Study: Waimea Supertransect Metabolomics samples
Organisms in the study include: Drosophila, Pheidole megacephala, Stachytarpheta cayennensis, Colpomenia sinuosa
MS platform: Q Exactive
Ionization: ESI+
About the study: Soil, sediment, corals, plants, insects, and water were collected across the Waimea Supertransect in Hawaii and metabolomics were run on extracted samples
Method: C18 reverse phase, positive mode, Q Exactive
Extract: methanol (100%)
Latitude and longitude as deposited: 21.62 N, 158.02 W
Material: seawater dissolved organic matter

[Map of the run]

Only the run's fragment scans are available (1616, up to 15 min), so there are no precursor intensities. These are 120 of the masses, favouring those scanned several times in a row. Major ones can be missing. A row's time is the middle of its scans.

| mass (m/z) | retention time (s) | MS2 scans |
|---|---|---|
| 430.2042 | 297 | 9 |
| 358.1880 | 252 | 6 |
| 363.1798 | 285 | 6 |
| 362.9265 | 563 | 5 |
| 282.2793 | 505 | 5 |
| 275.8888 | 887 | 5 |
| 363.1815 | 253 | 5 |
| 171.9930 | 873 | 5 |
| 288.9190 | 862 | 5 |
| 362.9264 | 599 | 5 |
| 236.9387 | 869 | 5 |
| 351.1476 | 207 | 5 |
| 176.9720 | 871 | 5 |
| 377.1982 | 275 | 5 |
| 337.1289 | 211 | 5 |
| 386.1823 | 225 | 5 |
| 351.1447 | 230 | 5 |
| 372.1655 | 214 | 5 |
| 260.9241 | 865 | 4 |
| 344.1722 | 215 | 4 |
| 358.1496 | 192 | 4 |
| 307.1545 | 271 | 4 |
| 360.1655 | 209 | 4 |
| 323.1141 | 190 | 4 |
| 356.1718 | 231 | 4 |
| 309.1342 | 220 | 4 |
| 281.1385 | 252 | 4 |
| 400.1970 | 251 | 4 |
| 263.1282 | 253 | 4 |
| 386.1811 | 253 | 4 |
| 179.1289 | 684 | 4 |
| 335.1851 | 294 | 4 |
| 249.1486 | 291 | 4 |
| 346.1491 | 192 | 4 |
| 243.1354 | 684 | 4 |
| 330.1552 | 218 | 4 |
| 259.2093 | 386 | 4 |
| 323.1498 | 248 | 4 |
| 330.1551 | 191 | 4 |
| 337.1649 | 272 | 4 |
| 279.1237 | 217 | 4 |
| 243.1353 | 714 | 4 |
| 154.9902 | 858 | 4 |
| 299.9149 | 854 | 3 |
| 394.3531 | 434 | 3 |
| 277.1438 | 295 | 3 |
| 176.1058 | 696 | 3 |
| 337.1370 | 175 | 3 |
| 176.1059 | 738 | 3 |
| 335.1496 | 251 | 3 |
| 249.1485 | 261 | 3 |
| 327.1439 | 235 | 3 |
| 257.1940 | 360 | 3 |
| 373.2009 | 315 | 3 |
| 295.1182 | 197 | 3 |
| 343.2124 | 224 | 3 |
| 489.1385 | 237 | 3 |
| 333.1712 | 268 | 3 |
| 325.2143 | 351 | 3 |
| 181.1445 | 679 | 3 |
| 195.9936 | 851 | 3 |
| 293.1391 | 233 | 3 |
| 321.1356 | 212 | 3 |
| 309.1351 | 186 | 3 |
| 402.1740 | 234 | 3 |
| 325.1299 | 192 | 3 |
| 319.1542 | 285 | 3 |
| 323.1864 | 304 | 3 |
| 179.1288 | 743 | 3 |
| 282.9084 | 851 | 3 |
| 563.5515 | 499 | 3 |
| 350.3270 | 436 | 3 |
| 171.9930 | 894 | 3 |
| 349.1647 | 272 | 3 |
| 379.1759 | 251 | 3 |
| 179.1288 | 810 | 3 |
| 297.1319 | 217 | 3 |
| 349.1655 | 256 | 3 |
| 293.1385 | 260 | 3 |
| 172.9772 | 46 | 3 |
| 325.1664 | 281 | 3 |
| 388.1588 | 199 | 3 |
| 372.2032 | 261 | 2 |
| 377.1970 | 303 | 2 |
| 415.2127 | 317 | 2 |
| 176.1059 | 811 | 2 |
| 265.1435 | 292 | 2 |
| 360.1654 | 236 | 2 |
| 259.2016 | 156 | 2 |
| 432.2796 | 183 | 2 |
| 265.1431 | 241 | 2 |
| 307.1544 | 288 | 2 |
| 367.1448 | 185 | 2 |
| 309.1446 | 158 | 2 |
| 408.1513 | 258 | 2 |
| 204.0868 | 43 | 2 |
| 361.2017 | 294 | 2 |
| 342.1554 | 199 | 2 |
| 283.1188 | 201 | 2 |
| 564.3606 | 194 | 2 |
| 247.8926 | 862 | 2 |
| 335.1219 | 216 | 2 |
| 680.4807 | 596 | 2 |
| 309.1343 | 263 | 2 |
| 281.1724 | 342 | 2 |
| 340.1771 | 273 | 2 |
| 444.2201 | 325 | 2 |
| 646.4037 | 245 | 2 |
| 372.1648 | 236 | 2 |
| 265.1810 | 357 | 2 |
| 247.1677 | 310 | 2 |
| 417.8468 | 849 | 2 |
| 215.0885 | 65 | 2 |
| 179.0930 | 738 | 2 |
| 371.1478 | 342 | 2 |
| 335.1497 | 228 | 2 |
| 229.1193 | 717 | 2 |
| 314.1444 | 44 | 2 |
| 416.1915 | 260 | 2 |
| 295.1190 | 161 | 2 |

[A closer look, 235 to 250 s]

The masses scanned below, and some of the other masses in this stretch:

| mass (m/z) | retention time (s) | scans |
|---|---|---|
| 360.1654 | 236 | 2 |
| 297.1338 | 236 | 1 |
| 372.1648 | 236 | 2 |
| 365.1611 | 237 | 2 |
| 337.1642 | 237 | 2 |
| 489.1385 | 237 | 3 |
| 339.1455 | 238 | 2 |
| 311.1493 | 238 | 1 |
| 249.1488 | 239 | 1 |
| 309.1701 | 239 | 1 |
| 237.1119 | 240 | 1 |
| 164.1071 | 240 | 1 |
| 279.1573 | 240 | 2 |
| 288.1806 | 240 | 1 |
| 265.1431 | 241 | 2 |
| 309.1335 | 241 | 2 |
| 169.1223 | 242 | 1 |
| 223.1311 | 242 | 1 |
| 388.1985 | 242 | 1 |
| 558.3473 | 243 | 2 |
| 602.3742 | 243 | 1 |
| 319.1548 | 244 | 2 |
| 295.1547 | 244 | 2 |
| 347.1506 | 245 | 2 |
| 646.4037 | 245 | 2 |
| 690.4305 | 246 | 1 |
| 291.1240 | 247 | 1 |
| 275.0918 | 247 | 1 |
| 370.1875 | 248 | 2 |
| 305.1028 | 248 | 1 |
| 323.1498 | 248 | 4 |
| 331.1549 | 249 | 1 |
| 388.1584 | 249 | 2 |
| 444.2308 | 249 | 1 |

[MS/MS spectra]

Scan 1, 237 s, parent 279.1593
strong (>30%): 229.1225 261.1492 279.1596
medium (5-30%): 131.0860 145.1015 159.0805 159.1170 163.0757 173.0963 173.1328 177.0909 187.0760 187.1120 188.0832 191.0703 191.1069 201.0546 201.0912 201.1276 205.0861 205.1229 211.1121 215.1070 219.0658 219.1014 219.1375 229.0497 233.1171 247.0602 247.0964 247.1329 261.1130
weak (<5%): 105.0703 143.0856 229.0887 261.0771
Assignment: Ion formula C16H23O4+; adduct and structure open. Estimated probability 0.99.
Peak assignments:
105.0703 = C8H9+
131.0860 = C10H11+
143.0856 = C11H11+
145.1015 = C11H13+
159.0805 = C11H11O+
159.1170 = C12H15+
163.0757 = C10H11O2+
173.0963 = C12H13O+
173.1328 = C13H17+
177.0909 = C11H13O2+
187.1120 = C13H15O+ (C3H8O3 lost)
188.0832 = C12H12O2+•
191.0703 = C11H11O3+ (C5H12O lost)
191.1069 = C12H15O2+ (C4H8O2 lost)
201.0912 = C13H13O2+
201.1276 = C14H17O+ (C2H6O3 lost)
205.0861 = C12H13O3+ (C4H10O lost)
205.1229 = C13H17O2+ (C3H6O2 lost)
211.1121 = C15H15O+
215.1070 = C14H15O2+
219.1014 = C13H15O3+ (C3H8O lost)
229.1225 = C15H17O2+
233.1171 = C14H17O3+ (C2H6O lost)
247.1329 = C15H19O3+ (CH4O lost)
261.1492 = C16H21O3+ (H2O lost)
279.1596 = C16H23O4+ precursor

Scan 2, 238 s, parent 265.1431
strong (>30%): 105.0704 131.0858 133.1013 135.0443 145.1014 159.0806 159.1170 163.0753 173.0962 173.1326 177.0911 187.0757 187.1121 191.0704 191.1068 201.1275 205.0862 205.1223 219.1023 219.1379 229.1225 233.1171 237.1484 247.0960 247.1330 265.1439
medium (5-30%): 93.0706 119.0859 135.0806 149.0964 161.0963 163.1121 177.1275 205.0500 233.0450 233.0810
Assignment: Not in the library, but it fragments like parthenolide (C=C1C(=O)OC2C1CCC(C)=CCCC1(C)OC21) offset by +15.9949 = +O. Formula C15H20O4, [M+H]+. The formula is firmer than the structure.
Peak assignments:
93.0706 = C7H9+
105.0704 = C8H9+
119.0859 = C9H11+
131.0858 = C10H11+
133.1013 = C10H13+
135.0806 = C9H11O+
145.1014 = C11H13+
149.0964 = C10H13O+
159.0806 = C11H11O+
159.1170 = C12H15+
161.0963 = C11H13O+
163.0753 = C10H11O2+
163.1121 = C11H15O+
173.0962 = C12H13O+ (C3H8O3 lost)
177.0911 = C11H13O2+ (C4H8O2 lost)
177.1275 = C12H17O+ (C3H4O3 lost)
187.0757 = C12H11O2+
187.1121 = C13H15O+ (C2H6O3 lost)
191.0704 = C11H11O3+ (C4H10O lost)
191.1068 = C12H15O2+ (C3H6O2 lost)
201.1275 = C14H17O+ (CH2O2 + H2O lost)
205.0862 = C12H13O3+ (C3H8O lost)
205.1223 = C13H17O2+ (C2H4O2 lost)
219.1023 = C13H15O3+ (C2H6O lost)
219.1379 = C14H19O2+ (CH2O2 lost)
229.1225 = C15H17O2+ (2 H2O lost)
247.1330 = C15H19O3+ (H2O lost)
265.1439 = C15H21O4+ precursor

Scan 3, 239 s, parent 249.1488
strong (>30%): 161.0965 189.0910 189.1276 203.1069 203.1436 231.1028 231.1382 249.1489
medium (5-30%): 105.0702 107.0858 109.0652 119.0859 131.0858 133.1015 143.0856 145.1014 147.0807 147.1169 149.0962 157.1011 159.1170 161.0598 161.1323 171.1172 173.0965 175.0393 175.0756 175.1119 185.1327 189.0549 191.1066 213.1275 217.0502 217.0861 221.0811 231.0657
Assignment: Ion formula C15H21O3+; adduct and structure open. Estimated probability 1.00. Likely class: Prenol lipids.
Peak assignments:
105.0702 = C8H9+
107.0858 = C8H11+
109.0652 = C7H9O+
119.0859 = C9H11+
131.0858 = C10H11+
133.1015 = C10H13+
143.0856 = C11H11+
145.1014 = C11H13+
147.0807 = C10H11O+
147.1169 = C11H15+
149.0962 = C10H13O+
157.1011 = C12H13+ (C3H8O3 lost)
159.1170 = C12H15+ (C3H6O3 lost)
161.0598 = C10H9O2+ (C5H12O lost)
161.0965 = C11H13O+ (C4H8O2 lost)
161.1323 = C12H17+ (C3H4O3 lost)
171.1172 = C13H15+ (C2H6O3 lost)
173.0965 = C12H13O+ (C3H8O2 lost)
175.0756 = C11H11O2+ (C4H10O lost)
175.1119 = C12H15O+ (C3H6O2 lost)
185.1327 = C14H17+ (CH2O2 + H2O lost)
189.0910 = C12H13O2+ (C3H8O lost)
189.1276 = C13H17O+ (C2H4O2 lost)
191.1066 = C12H15O2+ (C3H6O lost)
203.1069 = C13H15O2+ (C2H6O lost)
203.1436 = C14H19O+ (CH2O2 lost)
213.1275 = C15H17O+ (2 H2O lost)
231.1382 = C15H19O2+ (H2O lost)
249.1489 = C15H21O3+ precursor

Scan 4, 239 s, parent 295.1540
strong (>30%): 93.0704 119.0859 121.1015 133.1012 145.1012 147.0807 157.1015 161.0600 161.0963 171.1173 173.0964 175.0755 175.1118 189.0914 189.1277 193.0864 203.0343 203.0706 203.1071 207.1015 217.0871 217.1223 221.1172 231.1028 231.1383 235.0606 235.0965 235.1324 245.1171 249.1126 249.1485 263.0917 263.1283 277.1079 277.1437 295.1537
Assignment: Ion C16H23O5+, likely [M+H]+ of C16H22O5; structure open. Estimated probability 0.86.
Peak assignments:
93.0704 = C7H9+
119.0859 = C9H11+
121.1015 = C9H13+
133.1012 = C10H13+
145.1012 = C11H13+
147.0807 = C10H11O+
157.1015 = C12H13+
161.0600 = C10H9O2+
161.0963 = C11H13O+
171.1173 = C13H15+
173.0964 = C12H13O+
175.0755 = C11H11O2+
175.1118 = C12H15O+
189.0914 = C12H13O2+
189.1277 = C13H17O+
193.0864 = C11H13O3+
203.1071 = C13H15O2+ (C3H8O3 lost)
207.1015 = C12H15O3+ (C4H8O2 lost)
217.0871 = C13H13O3+
217.1223 = C14H17O2+ (C2H6O3 lost)
221.1172 = C13H17O3+ (C3H6O2 lost)
231.1028 = C14H15O3+
231.1383 = C15H19O2+ (CH2O2 + H2O lost)
235.0965 = C13H15O4+ (C3H8O lost)
249.1126 = C14H17O4+ (C2H6O lost)
249.1485 = C15H21O3+ (CH2O2 lost)
263.1283 = C15H19O4+ (CH4O lost)
277.1437 = C16H21O4+ (H2O lost)
295.1537 = C16H23O5+ precursor

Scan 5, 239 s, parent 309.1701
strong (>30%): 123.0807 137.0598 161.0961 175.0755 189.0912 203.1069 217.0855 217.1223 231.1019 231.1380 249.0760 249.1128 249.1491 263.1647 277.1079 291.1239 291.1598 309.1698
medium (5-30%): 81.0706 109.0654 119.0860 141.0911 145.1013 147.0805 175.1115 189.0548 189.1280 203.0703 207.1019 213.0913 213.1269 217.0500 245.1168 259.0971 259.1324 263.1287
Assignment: Best ion formula, uncertain: C17H25O5+. Estimated probability 0.79.
Peak assignments:
81.0706 = C6H9+
109.0654 = C7H9O+
119.0860 = C9H11+
123.0807 = C8H11O+
137.0598 = C8H9O2+
141.0911 = C8H13O2+
145.1013 = C11H13+
147.0805 = C10H11O+
161.0961 = C11H13O+
175.0755 = C11H11O2+
189.0912 = C12H13O2+
189.1280 = C13H17O+
203.1069 = C13H15O2+
207.1019 = C12H15O3+
213.0913 = C14H13O2+
217.1223 = C14H17O2+ (C3H8O3 lost)
231.1019 = C14H15O3+
231.1380 = C15H19O2+ (C2H6O3 lost)
249.1128 = C14H17O4+ (C3H8O lost)
249.1491 = C15H21O3+ (C2H4O2 lost)
263.1287 = C15H19O4+ (C2H6O lost)
263.1647 = C16H23O3+ (CH2O2 lost)
291.1598 = C17H23O4+ (H2O lost)
309.1698 = C17H25O5+ precursor

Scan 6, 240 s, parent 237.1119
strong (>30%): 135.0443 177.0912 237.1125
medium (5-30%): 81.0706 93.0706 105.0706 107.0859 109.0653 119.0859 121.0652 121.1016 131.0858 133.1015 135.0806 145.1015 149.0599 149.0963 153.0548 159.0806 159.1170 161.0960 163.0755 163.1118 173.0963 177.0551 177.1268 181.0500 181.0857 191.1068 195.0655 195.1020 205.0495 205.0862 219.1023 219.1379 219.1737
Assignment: Ion formula C13H17O4+; adduct and structure open. Estimated probability 1.00.
Peak assignments:
81.0706 = C6H9+
93.0706 = C7H9+
105.0706 = C8H9+
107.0859 = C8H11+
109.0653 = C7H9O+
119.0859 = C9H11+
121.0652 = C8H9O+
121.1016 = C9H13+
131.0858 = C10H11+
133.1015 = C10H13+
135.0443 = C8H7O2+
135.0806 = C9H11O+
145.1015 = C11H13+ (C2H4O4 lost)
149.0599 = C9H9O2+ (C4H8O2 lost)
149.0963 = C10H13O+ (C3H4O3 lost)
153.0548 = C8H9O3+ (C5H8O lost)
159.0806 = C11H11O+ (C2H6O3 lost)
159.1170 = C12H15+ (CH2O4 lost)
161.0960 = C11H13O+ (C2H4O3 lost)
163.0755 = C10H11O2+ (C3H6O2 lost)
163.1118 = C11H15O+ (C2H2O3 lost)
173.0963 = C12H13O+ (CH2O2 + H2O lost)
177.0551 = C10H9O3+ (C3H8O lost)
177.0912 = C11H13O2+ (C2H4O2 lost)
181.0500 = C9H9O4+ (C4H8 lost)
191.1068 = C12H15O2+ (CH2O2 lost)
195.0655 = C10H11O4+ (C3H6 lost)
195.1020 = C11H15O3+ (C2H2O lost)
205.0862 = C12H13O3+ (CH4O lost)
219.1023 = C13H15O3+ (H2O lost)
237.1125 = C13H17O4+ precursor

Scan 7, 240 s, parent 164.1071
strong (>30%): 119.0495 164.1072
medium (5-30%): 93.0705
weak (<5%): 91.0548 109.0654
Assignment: Ion formula C10H14NO+; adduct and structure open. Estimated probability 1.00. Likely class: Benzene and substituted derivatives.
Peak assignments:
91.0548 = C7H7+ (C3H7NO lost)
93.0705 = C7H9+ (C3H5NO lost)
109.0654 = C7H9O+ (C3H5N lost)
119.0495 = C8H7O+ (C2H7N lost)
164.1072 = C10H14NO+ precursor

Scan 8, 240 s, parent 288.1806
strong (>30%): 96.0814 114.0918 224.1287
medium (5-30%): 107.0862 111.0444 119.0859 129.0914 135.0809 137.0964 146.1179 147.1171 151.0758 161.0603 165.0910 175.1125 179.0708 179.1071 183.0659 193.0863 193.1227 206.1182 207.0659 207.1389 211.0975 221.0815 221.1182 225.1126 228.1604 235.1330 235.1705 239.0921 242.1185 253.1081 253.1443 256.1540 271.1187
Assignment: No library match. Formula candidates: C14H26NO5+ 0.53. Under C14H26NO5+: assigned ions: 253.1443 C14H21O4+, 235.1330 C14H19O3+, 228.1604 C12H22NO3+, 225.1126 C12H17O4+, 224.1287 C12H18NO3+, 221.1182 C13H17O3+, 211.0975 C11H15O4+, 207.1389 C13H19O2+, 206.1182 C12H16NO2+, 193.1227 C12H17O2+, 193.0863 C11H13O3+, 179.1071 C11H15O2+, 175.1125 C12H15O+, 151.0758 C9H11O2+, 147.1171 C11H15+, 146.1179 C7H16NO2+, 137.0964 C9H13O+, 135.0809 C9H11O+, 129.0914 C7H13O2+, 119.0859 C9H11+, 114.0918 C6H12NO+, 111.0444 C6H7O2+, 107.0862 C8H11+, 96.0814 C6H10N+. Mass differences fit H2O + NH3 to 253.1443, C2H4O2 to 228.1604.

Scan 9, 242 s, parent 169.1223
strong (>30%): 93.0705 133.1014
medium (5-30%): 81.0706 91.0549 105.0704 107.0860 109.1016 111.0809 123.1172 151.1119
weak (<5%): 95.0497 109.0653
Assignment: Ion C10H17O2+, likely [M+H]+ of C10H16O2; structure open. Estimated probability 0.85.
Peak assignments:
81.0706 = C6H9+ (C4H8O2 lost)
91.0549 = C7H7+
93.0705 = C7H9+ (C3H8O2 lost)
95.0497 = C6H7O+ (C4H10O lost)
105.0704 = C8H9+
107.0860 = C8H11+ (C2H6O2 lost)
109.1016 = C8H13+ (C2H4O2 lost)
111.0809 = C7H11O+ (C3H6O lost)
123.1172 = C9H15+ (CH2O2 lost)
133.1014 = C10H13+ (2 H2O lost)
151.1119 = C10H15O+ (H2O lost)

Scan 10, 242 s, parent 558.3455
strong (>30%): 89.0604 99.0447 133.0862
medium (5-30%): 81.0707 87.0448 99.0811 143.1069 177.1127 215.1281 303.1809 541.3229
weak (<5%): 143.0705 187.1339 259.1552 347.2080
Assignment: Ion formula C25H52NO12+; adduct and structure open. Estimated probability 1.00.
Peak assignments:
81.0707 = C6H9+
87.0448 = C4H7O2+
89.0604 = C4H9O2+
99.0447 = C5H7O2+
99.0811 = C6H11O+
133.0862 = C6H13O3+
143.1069 = C8H15O2+
177.1127 = C8H17O4+
187.1339 = C10H19O3+
215.1281 = C11H19O4+
259.1552 = C13H23O5+
303.1809 = C15H27O6+
541.3229 = C25H49O12+ (NH3 lost)

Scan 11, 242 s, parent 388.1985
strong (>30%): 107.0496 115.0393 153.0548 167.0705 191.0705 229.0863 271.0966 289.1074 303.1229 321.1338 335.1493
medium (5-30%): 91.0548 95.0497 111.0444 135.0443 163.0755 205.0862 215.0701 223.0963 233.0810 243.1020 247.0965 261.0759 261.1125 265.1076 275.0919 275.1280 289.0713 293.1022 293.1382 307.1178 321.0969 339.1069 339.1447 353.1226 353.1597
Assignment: Ion C18H30NO8+, likely [M+NH4]+ of C18H26O8; structure open. Estimated probability 0.94.
Peak assignments:
91.0548 = C7H7+
95.0497 = C6H7O+
107.0496 = C7H7O+
111.0444 = C6H7O2+
115.0393 = C5H7O3+
135.0443 = C8H7O2+
153.0548 = C8H9O3+
163.0755 = C10H11O2+
167.0705 = C9H11O3+
191.0705 = C11H11O3+
205.0862 = C12H13O3+
243.1020 = C15H15O3+
261.1125 = C15H17O4+
271.0966 = C16H15O4+
275.0919 = C15H15O5+
275.1280 = C16H19O4+
289.1074 = C16H17O5+
293.1022 = C15H17O6+
293.1382 = C16H21O5+
303.1229 = C17H19O5+
307.1178 = C16H19O6+
321.1338 = C17H21O6+
335.1493 = C18H23O6+ (2 H2O + NH3 lost)
339.1447 = C17H23O7+
353.1597 = C18H25O7+ (H2O + NH3 lost)

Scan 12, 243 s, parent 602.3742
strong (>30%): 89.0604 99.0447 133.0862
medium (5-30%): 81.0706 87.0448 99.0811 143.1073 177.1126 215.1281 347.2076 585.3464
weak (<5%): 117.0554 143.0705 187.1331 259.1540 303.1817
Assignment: Ion C27H56NO13+, likely [M+NH4]+ of C27H52O13; structure open. Estimated probability 0.99.
Peak assignments:
81.0706 = C6H9+
87.0448 = C4H7O2+
89.0604 = C4H9O2+
99.0447 = C5H7O2+
99.0811 = C6H11O+
133.0862 = C6H13O3+
143.1073 = C8H15O2+
177.1126 = C8H17O4+
215.1281 = C11H19O4+
303.1817 = C15H27O6+

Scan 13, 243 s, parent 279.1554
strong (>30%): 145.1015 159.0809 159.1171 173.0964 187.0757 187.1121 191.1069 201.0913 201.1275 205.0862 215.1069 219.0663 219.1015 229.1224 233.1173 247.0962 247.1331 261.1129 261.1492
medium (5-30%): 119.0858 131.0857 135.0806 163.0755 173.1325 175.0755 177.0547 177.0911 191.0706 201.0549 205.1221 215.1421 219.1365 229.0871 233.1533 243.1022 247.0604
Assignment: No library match. Formula: undetermined.

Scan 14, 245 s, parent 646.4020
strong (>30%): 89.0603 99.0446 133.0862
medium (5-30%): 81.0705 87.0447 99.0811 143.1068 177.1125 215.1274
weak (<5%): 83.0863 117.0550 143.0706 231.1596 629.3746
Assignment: Ion C29H60NO14+, likely [M+NH4]+ of C29H56O14; structure open. Estimated probability 0.98. Likely class: Carboxylic acids and derivatives.
Peak assignments:
81.0705 = C6H9+
87.0447 = C4H7O2+
89.0603 = C4H9O2+
99.0446 = C5H7O2+
99.0811 = C6H11O+
133.0862 = C6H13O3+
143.1068 = C8H15O2+
177.1125 = C8H17O4+
Candidates for C29H56O14 [M+NH4]+, with the chance of each:
C#CCOCCOCCOCCOCCOCCOCCOCCOCCOCCOCCOCCOCCOCCO (0.21)
none of these (0.79)

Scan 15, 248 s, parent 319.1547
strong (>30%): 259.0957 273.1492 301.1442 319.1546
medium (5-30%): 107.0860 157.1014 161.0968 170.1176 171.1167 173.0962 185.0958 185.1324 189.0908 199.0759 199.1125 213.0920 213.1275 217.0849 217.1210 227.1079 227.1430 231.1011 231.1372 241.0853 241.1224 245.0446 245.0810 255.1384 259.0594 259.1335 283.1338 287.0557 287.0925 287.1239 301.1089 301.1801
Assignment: Ion formula C18H23O5+; adduct and structure open. Estimated probability 1.00.
Peak assignments:
107.0860 = C8H11+
157.1014 = C12H13+
161.0968 = C11H13O+
171.1167 = C13H15+
173.0962 = C12H13O+
185.1324 = C14H17+
199.0759 = C13H11O2+
199.1125 = C14H15O+
213.0920 = C14H13O2+
213.1275 = C15H17O+
227.1079 = C15H15O2+ (C3H8O3 lost)
227.1430 = C16H19O+ (C2H4O4 lost)
241.1224 = C16H17O2+ (C2H6O3 lost)
245.0810 = C14H13O4+ (C4H10O lost)
255.1384 = C17H19O2+ (CH2O2 + H2O lost)
259.1335 = C16H19O3+ (C2H4O2 lost)
273.1492 = C17H21O3+ (CH2O2 lost)
283.1338 = C18H19O3+ (2 H2O lost)
301.1442 = C18H21O4+ (H2O lost)
319.1546 = C18H23O5+ precursor

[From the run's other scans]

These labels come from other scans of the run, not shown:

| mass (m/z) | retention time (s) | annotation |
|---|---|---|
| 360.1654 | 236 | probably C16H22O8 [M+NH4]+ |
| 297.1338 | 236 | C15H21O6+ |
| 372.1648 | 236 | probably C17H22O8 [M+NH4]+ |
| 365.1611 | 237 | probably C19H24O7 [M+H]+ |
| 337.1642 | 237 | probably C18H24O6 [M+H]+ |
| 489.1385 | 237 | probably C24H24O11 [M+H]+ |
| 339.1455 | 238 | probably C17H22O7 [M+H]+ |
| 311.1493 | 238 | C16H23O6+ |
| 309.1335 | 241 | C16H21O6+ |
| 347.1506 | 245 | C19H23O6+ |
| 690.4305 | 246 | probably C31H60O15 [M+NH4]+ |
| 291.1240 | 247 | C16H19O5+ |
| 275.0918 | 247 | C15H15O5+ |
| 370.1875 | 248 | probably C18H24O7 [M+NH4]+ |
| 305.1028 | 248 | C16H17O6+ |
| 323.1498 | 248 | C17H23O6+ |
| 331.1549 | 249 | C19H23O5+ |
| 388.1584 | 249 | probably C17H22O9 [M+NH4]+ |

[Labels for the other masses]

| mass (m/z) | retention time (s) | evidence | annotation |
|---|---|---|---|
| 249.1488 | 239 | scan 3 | C15H21O3+ |
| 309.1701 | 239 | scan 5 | tentatively C17H25O5+ |
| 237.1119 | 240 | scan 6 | C13H17O4+ |
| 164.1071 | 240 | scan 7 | C10H14NO+ |
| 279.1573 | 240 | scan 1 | C16H23O4+ |
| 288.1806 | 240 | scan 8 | unknown |
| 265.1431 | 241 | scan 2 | probably C15H20O4 [M+H]+ |
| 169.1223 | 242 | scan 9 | probably C10H16O2 [M+H]+ |
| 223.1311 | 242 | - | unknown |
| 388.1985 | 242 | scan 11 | probably C18H26O8 [M+NH4]+ |
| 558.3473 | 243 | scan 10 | C25H52NO12+ |
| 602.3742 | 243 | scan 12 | probably C27H52O13 [M+NH4]+ |
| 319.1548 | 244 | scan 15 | C18H23O5+ |
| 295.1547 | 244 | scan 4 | probably C16H22O5 [M+H]+ |
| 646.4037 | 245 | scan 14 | probably C29H56O14 [M+NH4]+ |
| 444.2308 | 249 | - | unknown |